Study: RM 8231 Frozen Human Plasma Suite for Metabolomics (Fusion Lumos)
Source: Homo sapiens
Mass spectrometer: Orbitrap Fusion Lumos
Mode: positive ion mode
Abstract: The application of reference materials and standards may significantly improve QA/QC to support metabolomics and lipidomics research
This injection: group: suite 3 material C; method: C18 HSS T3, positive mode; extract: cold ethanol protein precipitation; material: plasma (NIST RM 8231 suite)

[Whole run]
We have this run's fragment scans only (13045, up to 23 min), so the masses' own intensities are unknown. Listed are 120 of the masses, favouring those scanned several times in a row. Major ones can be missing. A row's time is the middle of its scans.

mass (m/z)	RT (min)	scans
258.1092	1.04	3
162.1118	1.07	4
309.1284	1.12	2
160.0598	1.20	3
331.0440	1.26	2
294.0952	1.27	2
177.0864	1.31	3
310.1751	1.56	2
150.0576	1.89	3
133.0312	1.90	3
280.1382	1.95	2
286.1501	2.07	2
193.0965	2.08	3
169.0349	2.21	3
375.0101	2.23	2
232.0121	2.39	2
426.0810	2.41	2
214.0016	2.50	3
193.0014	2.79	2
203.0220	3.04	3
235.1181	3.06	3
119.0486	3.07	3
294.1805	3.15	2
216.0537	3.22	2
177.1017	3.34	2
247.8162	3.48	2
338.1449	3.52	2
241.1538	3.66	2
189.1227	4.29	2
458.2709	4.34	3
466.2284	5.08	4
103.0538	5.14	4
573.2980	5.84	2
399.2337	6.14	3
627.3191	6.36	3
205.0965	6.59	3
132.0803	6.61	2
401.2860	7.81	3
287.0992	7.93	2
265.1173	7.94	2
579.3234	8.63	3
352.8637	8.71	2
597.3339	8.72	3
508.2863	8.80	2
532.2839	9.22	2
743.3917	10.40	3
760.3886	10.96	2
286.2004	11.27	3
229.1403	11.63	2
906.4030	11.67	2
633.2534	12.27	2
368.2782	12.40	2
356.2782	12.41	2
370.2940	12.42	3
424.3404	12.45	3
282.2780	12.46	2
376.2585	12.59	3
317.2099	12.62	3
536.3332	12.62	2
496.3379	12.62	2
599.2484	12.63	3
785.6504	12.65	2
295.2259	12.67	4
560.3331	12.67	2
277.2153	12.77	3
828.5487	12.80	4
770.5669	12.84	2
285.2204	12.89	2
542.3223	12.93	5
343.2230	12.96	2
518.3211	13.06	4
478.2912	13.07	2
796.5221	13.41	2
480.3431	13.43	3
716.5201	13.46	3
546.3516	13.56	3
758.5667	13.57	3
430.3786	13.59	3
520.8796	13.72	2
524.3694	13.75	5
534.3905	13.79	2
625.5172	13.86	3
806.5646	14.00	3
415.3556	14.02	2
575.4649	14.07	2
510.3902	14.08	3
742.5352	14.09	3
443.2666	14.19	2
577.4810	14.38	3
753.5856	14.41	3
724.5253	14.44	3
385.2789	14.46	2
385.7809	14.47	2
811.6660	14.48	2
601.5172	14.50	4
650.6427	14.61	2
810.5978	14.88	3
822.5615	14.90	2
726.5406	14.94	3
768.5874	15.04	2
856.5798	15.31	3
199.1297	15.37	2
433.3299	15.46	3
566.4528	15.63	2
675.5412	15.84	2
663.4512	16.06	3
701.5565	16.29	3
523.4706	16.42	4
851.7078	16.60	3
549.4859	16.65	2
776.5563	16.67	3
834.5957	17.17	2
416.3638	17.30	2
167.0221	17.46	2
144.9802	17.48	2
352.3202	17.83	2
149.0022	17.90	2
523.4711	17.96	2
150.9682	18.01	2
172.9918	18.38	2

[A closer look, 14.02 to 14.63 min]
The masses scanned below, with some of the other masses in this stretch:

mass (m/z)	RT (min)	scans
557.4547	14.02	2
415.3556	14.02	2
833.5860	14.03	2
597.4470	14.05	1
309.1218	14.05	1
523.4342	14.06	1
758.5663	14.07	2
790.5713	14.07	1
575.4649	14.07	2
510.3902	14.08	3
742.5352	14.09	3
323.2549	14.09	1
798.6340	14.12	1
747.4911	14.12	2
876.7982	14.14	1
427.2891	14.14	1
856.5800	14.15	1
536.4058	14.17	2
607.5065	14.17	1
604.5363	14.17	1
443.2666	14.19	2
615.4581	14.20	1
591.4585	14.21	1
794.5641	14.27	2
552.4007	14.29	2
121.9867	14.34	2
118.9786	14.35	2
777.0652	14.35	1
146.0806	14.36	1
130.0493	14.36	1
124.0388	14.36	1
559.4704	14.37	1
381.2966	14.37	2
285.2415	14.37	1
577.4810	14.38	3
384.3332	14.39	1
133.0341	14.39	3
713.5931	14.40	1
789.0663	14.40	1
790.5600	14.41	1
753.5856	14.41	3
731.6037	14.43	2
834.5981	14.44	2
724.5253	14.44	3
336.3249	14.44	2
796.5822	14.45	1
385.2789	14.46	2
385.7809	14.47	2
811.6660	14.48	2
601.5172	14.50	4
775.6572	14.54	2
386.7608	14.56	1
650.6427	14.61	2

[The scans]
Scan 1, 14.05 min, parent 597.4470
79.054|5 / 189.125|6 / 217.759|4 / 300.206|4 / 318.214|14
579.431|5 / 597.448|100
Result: Ion C36H62NaO5+, likely [M+Na]+ of C36H62O5; structure open. This scan alone may not settle the call.
Peak formulas, by exact mass:
  79.054 = C6H7+
  189.125 = C13H17O+
  300.206 = C20H28O2+•
  597.448 = C36H62NaO5+ (precursor)

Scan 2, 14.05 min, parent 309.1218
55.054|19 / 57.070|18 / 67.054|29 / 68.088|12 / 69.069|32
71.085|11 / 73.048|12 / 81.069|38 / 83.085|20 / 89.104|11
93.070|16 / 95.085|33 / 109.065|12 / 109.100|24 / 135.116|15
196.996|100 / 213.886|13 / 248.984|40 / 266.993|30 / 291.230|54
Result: Fragments with one fitting formula: 135.116 C10H15+, 109.100 C8H13+, 95.085 C7H11+, 93.070 C7H9+, 83.085 C6H11+, 81.069 C6H9+, 71.085 C5H11+, 69.069 C5H9+, 67.054 C5H7+, 57.070 C4H9+, 55.054 C4H7+.

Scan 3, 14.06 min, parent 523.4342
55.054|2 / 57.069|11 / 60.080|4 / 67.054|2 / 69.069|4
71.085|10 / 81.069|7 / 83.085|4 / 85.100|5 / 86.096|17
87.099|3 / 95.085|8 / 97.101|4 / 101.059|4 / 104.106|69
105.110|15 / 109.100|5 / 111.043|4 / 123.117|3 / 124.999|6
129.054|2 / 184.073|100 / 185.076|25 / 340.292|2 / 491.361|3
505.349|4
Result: Fragments with one fitting formula: 104.106 C5H14NO+, 95.085 C7H11+, 86.096 C5H12N+, 85.100 C6H13+, 81.069 C6H9+, 71.085 C5H11+, 57.069 C4H9+.

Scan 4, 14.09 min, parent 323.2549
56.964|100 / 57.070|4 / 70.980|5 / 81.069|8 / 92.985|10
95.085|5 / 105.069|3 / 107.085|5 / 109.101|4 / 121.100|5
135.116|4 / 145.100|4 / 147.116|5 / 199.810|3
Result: Fragments with one fitting formula: 95.085 C7H11+, 81.069 C6H9+.

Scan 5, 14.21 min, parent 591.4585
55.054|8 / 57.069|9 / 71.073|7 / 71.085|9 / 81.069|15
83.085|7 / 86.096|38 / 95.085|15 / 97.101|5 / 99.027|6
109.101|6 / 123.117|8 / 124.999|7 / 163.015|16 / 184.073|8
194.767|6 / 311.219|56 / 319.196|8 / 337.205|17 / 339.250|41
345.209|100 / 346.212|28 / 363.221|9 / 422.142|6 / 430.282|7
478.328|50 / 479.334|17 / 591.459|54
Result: Fragments with one fitting formula: 109.101 C8H13+, 97.101 C7H13+, 95.085 C7H11+, 86.096 C5H12N+, 83.085 C6H11+, 81.069 C6H9+, 71.085 C5H11+, 57.069 C4H9+, 55.054 C4H7+.

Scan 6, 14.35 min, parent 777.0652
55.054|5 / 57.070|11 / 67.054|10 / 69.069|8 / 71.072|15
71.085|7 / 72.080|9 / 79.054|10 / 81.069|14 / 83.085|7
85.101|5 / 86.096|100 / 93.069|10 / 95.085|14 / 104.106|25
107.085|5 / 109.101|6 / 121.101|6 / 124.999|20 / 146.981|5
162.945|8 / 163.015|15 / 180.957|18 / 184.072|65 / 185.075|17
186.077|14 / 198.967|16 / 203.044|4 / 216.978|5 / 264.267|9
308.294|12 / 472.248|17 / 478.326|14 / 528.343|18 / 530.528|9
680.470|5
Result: Fragments with one fitting formula: 121.101 C9H13+, 109.101 C8H13+, 104.106 C5H14NO+, 95.085 C7H11+, 93.069 C7H9+, 86.096 C5H12N+, 85.101 C6H13+, 83.085 C6H11+, 81.069 C6H9+, 79.054 C6H7+, 72.080 C4H10N+, 71.085 C5H11+, 69.069 C5H9+, 67.054 C5H7+, 57.070 C4H9+.

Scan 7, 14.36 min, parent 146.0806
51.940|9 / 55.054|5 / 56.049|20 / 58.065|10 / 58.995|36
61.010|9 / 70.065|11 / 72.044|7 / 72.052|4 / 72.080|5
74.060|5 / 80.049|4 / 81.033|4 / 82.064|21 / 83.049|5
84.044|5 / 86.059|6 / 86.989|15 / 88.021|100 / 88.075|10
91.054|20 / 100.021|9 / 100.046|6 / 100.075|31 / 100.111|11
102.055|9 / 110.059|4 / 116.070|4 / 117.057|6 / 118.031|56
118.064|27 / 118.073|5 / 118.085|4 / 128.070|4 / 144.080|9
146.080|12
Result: Ion formula probably C6H12NO3+. Some main peaks are unassigned, so the spectrum may be mixed.

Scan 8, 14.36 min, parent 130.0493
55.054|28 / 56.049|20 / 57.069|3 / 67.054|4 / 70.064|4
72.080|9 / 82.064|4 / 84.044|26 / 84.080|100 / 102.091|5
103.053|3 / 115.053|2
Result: Ion C5H8NO3+, likely [M+H]+ of C5H7NO3; structure open. Some main peaks are unassigned, so the spectrum may be mixed.

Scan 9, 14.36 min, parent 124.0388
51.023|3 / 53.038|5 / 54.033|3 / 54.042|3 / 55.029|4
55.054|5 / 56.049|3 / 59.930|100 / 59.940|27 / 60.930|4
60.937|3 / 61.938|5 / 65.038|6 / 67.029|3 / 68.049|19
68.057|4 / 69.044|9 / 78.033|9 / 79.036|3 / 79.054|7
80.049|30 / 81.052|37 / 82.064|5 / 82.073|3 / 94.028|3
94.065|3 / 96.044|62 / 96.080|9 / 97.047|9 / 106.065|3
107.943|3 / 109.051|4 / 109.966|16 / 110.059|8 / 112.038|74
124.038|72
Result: Ion C6H6NO2+, likely [M+H]+ of C6H5NO2; structure open.
Ranked candidates for C6H5NO2 [M+H]+:
  nicotinic acid, O=C(O)c1cccnc1: 0.14
  5-hydroxypyridine-2-carbaldehyde, O=Cc1ccc(O)cn1: 0.11
  other: 0.75
Peak formulas, by exact mass:
  53.038 = C4H5+ (loss of C2HNO2)
  65.038 = C5H5+ (loss of CHNO2)
  68.049 = C4H6N+ (loss of C2O2)
  78.033 = C5H4N+ (loss of CH2O2)
  80.049 = C5H6N+ (loss of CO2)
  96.044 = C5H6NO+ (loss of CO)
  124.038 = C6H6NO2+ (precursor)

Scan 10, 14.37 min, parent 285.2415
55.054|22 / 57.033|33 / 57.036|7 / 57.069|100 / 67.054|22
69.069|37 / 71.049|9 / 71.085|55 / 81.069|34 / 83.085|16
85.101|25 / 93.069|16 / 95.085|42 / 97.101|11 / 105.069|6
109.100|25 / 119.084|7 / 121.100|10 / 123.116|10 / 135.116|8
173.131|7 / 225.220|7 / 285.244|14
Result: Ion C17H33O3+, likely [M+H-H2O]+ of C17H34O4; structure open.
Peak formulas, by exact mass:
  55.054 = C4H7+
  57.033 = C3H5O+
  57.069 = C4H9+
  67.054 = C5H7+
  69.069 = C5H9+
  71.049 = C4H7O+
  71.085 = C5H11+
  81.069 = C6H9+
  83.085 = C6H11+
  85.101 = C6H13+
  93.069 = C7H9+
  95.085 = C7H11+ (loss of C10H22O3)
  97.101 = C7H13+ (loss of C10H20O3)
  105.069 = C8H9+
  109.100 = C8H13+ (loss of C9H20O3)
  119.084 = C9H11+
  121.100 = C9H13+
  123.116 = C9H15+ (loss of C8H18O3)
  135.116 = C10H15+
  225.220 = C15H29O+ (loss of C2H4O2)
  285.244 = C17H33O3+ (precursor)

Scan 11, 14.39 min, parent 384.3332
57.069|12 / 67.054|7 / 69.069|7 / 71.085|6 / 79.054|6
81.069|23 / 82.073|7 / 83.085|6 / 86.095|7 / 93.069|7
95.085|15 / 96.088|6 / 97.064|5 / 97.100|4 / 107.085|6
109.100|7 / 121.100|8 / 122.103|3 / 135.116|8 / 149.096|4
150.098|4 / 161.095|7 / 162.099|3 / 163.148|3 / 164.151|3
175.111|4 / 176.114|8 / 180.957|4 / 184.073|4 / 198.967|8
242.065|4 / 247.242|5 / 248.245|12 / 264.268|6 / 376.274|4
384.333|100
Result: Fragments with one fitting formula: 149.096 C10H13O+, 135.116 C10H15+, 121.100 C9H13+, 109.100 C8H13+, 107.085 C8H11+, 97.100 C7H13+, 97.064 C6H9O+, 95.085 C7H11+, 93.069 C7H9+, 86.095 C5H12N+, 83.085 C6H11+, 81.069 C6H9+, 79.054 C6H7+, 71.085 C5H11+, 69.069 C5H9+, 67.054 C5H7+, 57.069 C4H9+.

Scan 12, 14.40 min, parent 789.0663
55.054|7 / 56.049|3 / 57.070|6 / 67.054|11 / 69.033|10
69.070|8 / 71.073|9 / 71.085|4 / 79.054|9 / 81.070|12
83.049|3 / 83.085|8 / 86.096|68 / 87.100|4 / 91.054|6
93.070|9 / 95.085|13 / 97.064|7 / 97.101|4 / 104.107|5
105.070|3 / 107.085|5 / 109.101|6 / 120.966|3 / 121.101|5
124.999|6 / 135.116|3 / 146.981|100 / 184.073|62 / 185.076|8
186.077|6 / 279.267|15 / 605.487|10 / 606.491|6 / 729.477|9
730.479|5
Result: Fragments with one fitting formula: 109.101 C8H13+, 97.064 C6H9O+, 95.085 C7H11+, 93.070 C7H9+, 91.054 C7H7+, 86.096 C5H12N+, 83.085 C6H11+, 81.070 C6H9+, 79.054 C6H7+, 69.070 C5H9+, 69.033 C4H5O+, 67.054 C5H7+, 57.070 C4H9+, 55.054 C4H7+.

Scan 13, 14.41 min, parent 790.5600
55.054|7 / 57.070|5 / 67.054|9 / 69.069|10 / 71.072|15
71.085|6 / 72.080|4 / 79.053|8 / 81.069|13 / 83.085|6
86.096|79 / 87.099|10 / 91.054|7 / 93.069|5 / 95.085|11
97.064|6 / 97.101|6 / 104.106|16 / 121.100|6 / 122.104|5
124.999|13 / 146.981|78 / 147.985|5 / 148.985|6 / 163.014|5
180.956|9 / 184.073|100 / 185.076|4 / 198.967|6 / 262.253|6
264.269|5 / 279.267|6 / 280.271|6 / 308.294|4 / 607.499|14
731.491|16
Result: Fragments with one fitting formula: 121.100 C9H13+, 104.106 C5H14NO+, 97.101 C7H13+, 97.064 C6H9O+, 95.085 C7H11+, 93.069 C7H9+, 91.054 C7H7+, 86.096 C5H12N+, 83.085 C6H11+, 81.069 C6H9+, 79.053 C6H7+, 71.085 C5H11+, 69.069 C5H9+, 67.054 C5H7+, 57.070 C4H9+, 55.054 C4H7+.

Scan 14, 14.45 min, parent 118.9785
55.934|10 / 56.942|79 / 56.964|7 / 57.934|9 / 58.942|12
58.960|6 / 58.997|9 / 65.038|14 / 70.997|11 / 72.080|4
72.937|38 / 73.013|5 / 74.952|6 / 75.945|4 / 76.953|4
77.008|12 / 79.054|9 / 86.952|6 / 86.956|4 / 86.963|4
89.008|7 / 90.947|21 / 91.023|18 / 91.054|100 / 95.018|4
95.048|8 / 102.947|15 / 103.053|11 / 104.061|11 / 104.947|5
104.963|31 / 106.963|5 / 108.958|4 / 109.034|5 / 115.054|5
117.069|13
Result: Reads as iron adduct ion (FeC2H7O2+).

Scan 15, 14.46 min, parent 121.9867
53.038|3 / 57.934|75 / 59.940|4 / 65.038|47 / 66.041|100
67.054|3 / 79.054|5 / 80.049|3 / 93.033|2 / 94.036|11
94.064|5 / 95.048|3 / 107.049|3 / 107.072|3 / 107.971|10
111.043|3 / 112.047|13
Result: Not annotated.

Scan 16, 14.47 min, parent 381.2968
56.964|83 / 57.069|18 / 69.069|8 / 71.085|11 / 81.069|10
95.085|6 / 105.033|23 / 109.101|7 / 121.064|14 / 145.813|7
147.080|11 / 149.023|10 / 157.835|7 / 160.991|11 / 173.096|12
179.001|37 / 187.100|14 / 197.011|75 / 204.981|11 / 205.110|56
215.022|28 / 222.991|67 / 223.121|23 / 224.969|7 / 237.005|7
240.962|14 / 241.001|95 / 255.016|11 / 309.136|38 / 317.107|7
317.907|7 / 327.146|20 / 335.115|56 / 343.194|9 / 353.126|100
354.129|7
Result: Ion formula C21H42NaO4+; adduct and structure open. This ion alone may not settle the call. Some main peaks are unassigned, so the spectrum may be mixed.

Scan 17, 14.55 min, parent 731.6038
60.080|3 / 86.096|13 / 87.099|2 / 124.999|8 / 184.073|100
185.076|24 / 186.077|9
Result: Level 3: SM 36:1;O2 | C41H83N2O6P | [M+H]+.
Peak formulas, by exact mass:
  86.096 = C5H12N+
  124.999 = C2H6O4P+
  184.073 = C5H15NO4P+

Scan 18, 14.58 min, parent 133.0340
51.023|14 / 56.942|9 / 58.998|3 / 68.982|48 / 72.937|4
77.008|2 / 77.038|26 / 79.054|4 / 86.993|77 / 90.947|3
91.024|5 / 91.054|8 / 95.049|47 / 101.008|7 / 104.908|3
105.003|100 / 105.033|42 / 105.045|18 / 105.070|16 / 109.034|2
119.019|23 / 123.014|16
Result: Reads as magnesium adduct ion (MgC3H9O4+).

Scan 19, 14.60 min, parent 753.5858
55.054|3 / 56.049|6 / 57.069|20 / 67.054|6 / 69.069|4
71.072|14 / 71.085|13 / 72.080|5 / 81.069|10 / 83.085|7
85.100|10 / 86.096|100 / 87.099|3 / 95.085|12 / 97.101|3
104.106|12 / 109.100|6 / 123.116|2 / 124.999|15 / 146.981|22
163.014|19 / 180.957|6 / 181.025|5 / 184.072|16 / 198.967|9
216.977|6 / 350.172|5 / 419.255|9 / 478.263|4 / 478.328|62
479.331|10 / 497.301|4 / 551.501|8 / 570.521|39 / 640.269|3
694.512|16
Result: Appears at about the same time as scan 17, and together they fit one molecule, C41H83N2O6P, as [M+H]+ there and [M+Na]+ here. That would make the ion C41H83N2NaO6P+.
Peak formulas, by exact mass:
  56.049 = C3H6N+
  57.069 = C4H9+
  67.054 = C5H7+
  71.085 = C5H11+
  72.080 = C4H10N+
  81.069 = C6H9+
  83.085 = C6H11+
  85.100 = C6H13+
  86.096 = C5H12N+
  95.085 = C7H11+
  104.106 = C5H14NO+
  109.100 = C8H13+
  146.981 = C2H5NaO4P+
  478.328 = C24H49NO6P+
  570.521 = C38H68NO2+

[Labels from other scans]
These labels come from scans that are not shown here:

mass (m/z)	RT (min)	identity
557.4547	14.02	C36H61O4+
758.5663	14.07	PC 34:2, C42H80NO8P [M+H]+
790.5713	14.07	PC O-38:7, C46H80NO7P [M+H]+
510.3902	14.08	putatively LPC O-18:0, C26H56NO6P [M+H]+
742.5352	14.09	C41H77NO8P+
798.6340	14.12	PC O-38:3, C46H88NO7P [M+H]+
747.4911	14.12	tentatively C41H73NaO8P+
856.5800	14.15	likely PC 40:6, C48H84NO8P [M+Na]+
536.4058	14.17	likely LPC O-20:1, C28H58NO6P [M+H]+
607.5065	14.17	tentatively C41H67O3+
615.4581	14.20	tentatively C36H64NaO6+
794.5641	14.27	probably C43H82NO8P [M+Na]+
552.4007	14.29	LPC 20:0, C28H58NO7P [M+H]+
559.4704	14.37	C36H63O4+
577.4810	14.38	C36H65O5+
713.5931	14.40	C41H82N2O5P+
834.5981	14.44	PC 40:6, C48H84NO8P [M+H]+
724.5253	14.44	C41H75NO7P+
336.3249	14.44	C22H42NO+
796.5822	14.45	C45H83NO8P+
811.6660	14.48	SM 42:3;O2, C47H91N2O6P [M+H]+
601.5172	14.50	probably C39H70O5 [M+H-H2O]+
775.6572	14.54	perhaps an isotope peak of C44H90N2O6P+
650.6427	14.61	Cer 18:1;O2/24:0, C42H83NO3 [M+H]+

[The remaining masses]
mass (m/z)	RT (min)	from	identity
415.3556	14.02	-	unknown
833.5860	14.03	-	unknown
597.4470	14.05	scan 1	probably C36H62O5 [M+Na]+
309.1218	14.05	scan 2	unknown
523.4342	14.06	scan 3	unknown
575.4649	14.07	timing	probably [M+H]+ of the molecule that gives 597.4470 (C36H62O5)
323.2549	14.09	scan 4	unknown
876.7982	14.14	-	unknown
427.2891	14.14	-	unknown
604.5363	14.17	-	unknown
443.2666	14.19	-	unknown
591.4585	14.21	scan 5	unknown
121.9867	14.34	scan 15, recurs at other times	unknown (perhaps background, or a peak's tail)
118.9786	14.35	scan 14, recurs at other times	probably an iron adduct ion (perhaps background, or a peak's tail)
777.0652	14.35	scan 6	unknown
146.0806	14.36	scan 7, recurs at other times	tentatively C6H12NO3+ (the spectrum may be mixed) (perhaps background, or a peak's tail)
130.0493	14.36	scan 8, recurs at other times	probably C5H7NO3 [M+H]+ (the spectrum may be mixed) (perhaps background, or a peak's tail)
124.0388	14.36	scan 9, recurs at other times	probably C6H5NO2 [M+H]+ (perhaps background, or a peak's tail)
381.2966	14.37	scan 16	probably C21H42NaO4+ (the spectrum may be mixed)
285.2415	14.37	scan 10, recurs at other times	probably C17H34O4 [M+H-H2O]+ (perhaps background, or a peak's tail)
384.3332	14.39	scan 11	unknown
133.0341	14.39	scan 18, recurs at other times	probably a magnesium adduct ion (perhaps background, or a peak's tail)
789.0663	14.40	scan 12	unknown
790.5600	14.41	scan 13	unknown
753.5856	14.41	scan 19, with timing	probably [M+Na]+ of the molecule that gives 731.6037 (SM 36:1;O2)
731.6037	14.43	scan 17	SM 36:1;O2, C41H83N2O6P [M+H]+
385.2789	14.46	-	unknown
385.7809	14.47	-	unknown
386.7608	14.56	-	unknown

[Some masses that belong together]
- At 14.05 min, 2 masses probably come from one molecule, C36H62O5: 597.4470 [M+Na]+ and 575.4649 [M+H]+.
- At 14.43 min, 2 masses probably come from one molecule, SM 36:1;O2 (C41H83N2O6P): 731.6037 [M+H]+ and 753.5856 [M+Na]+.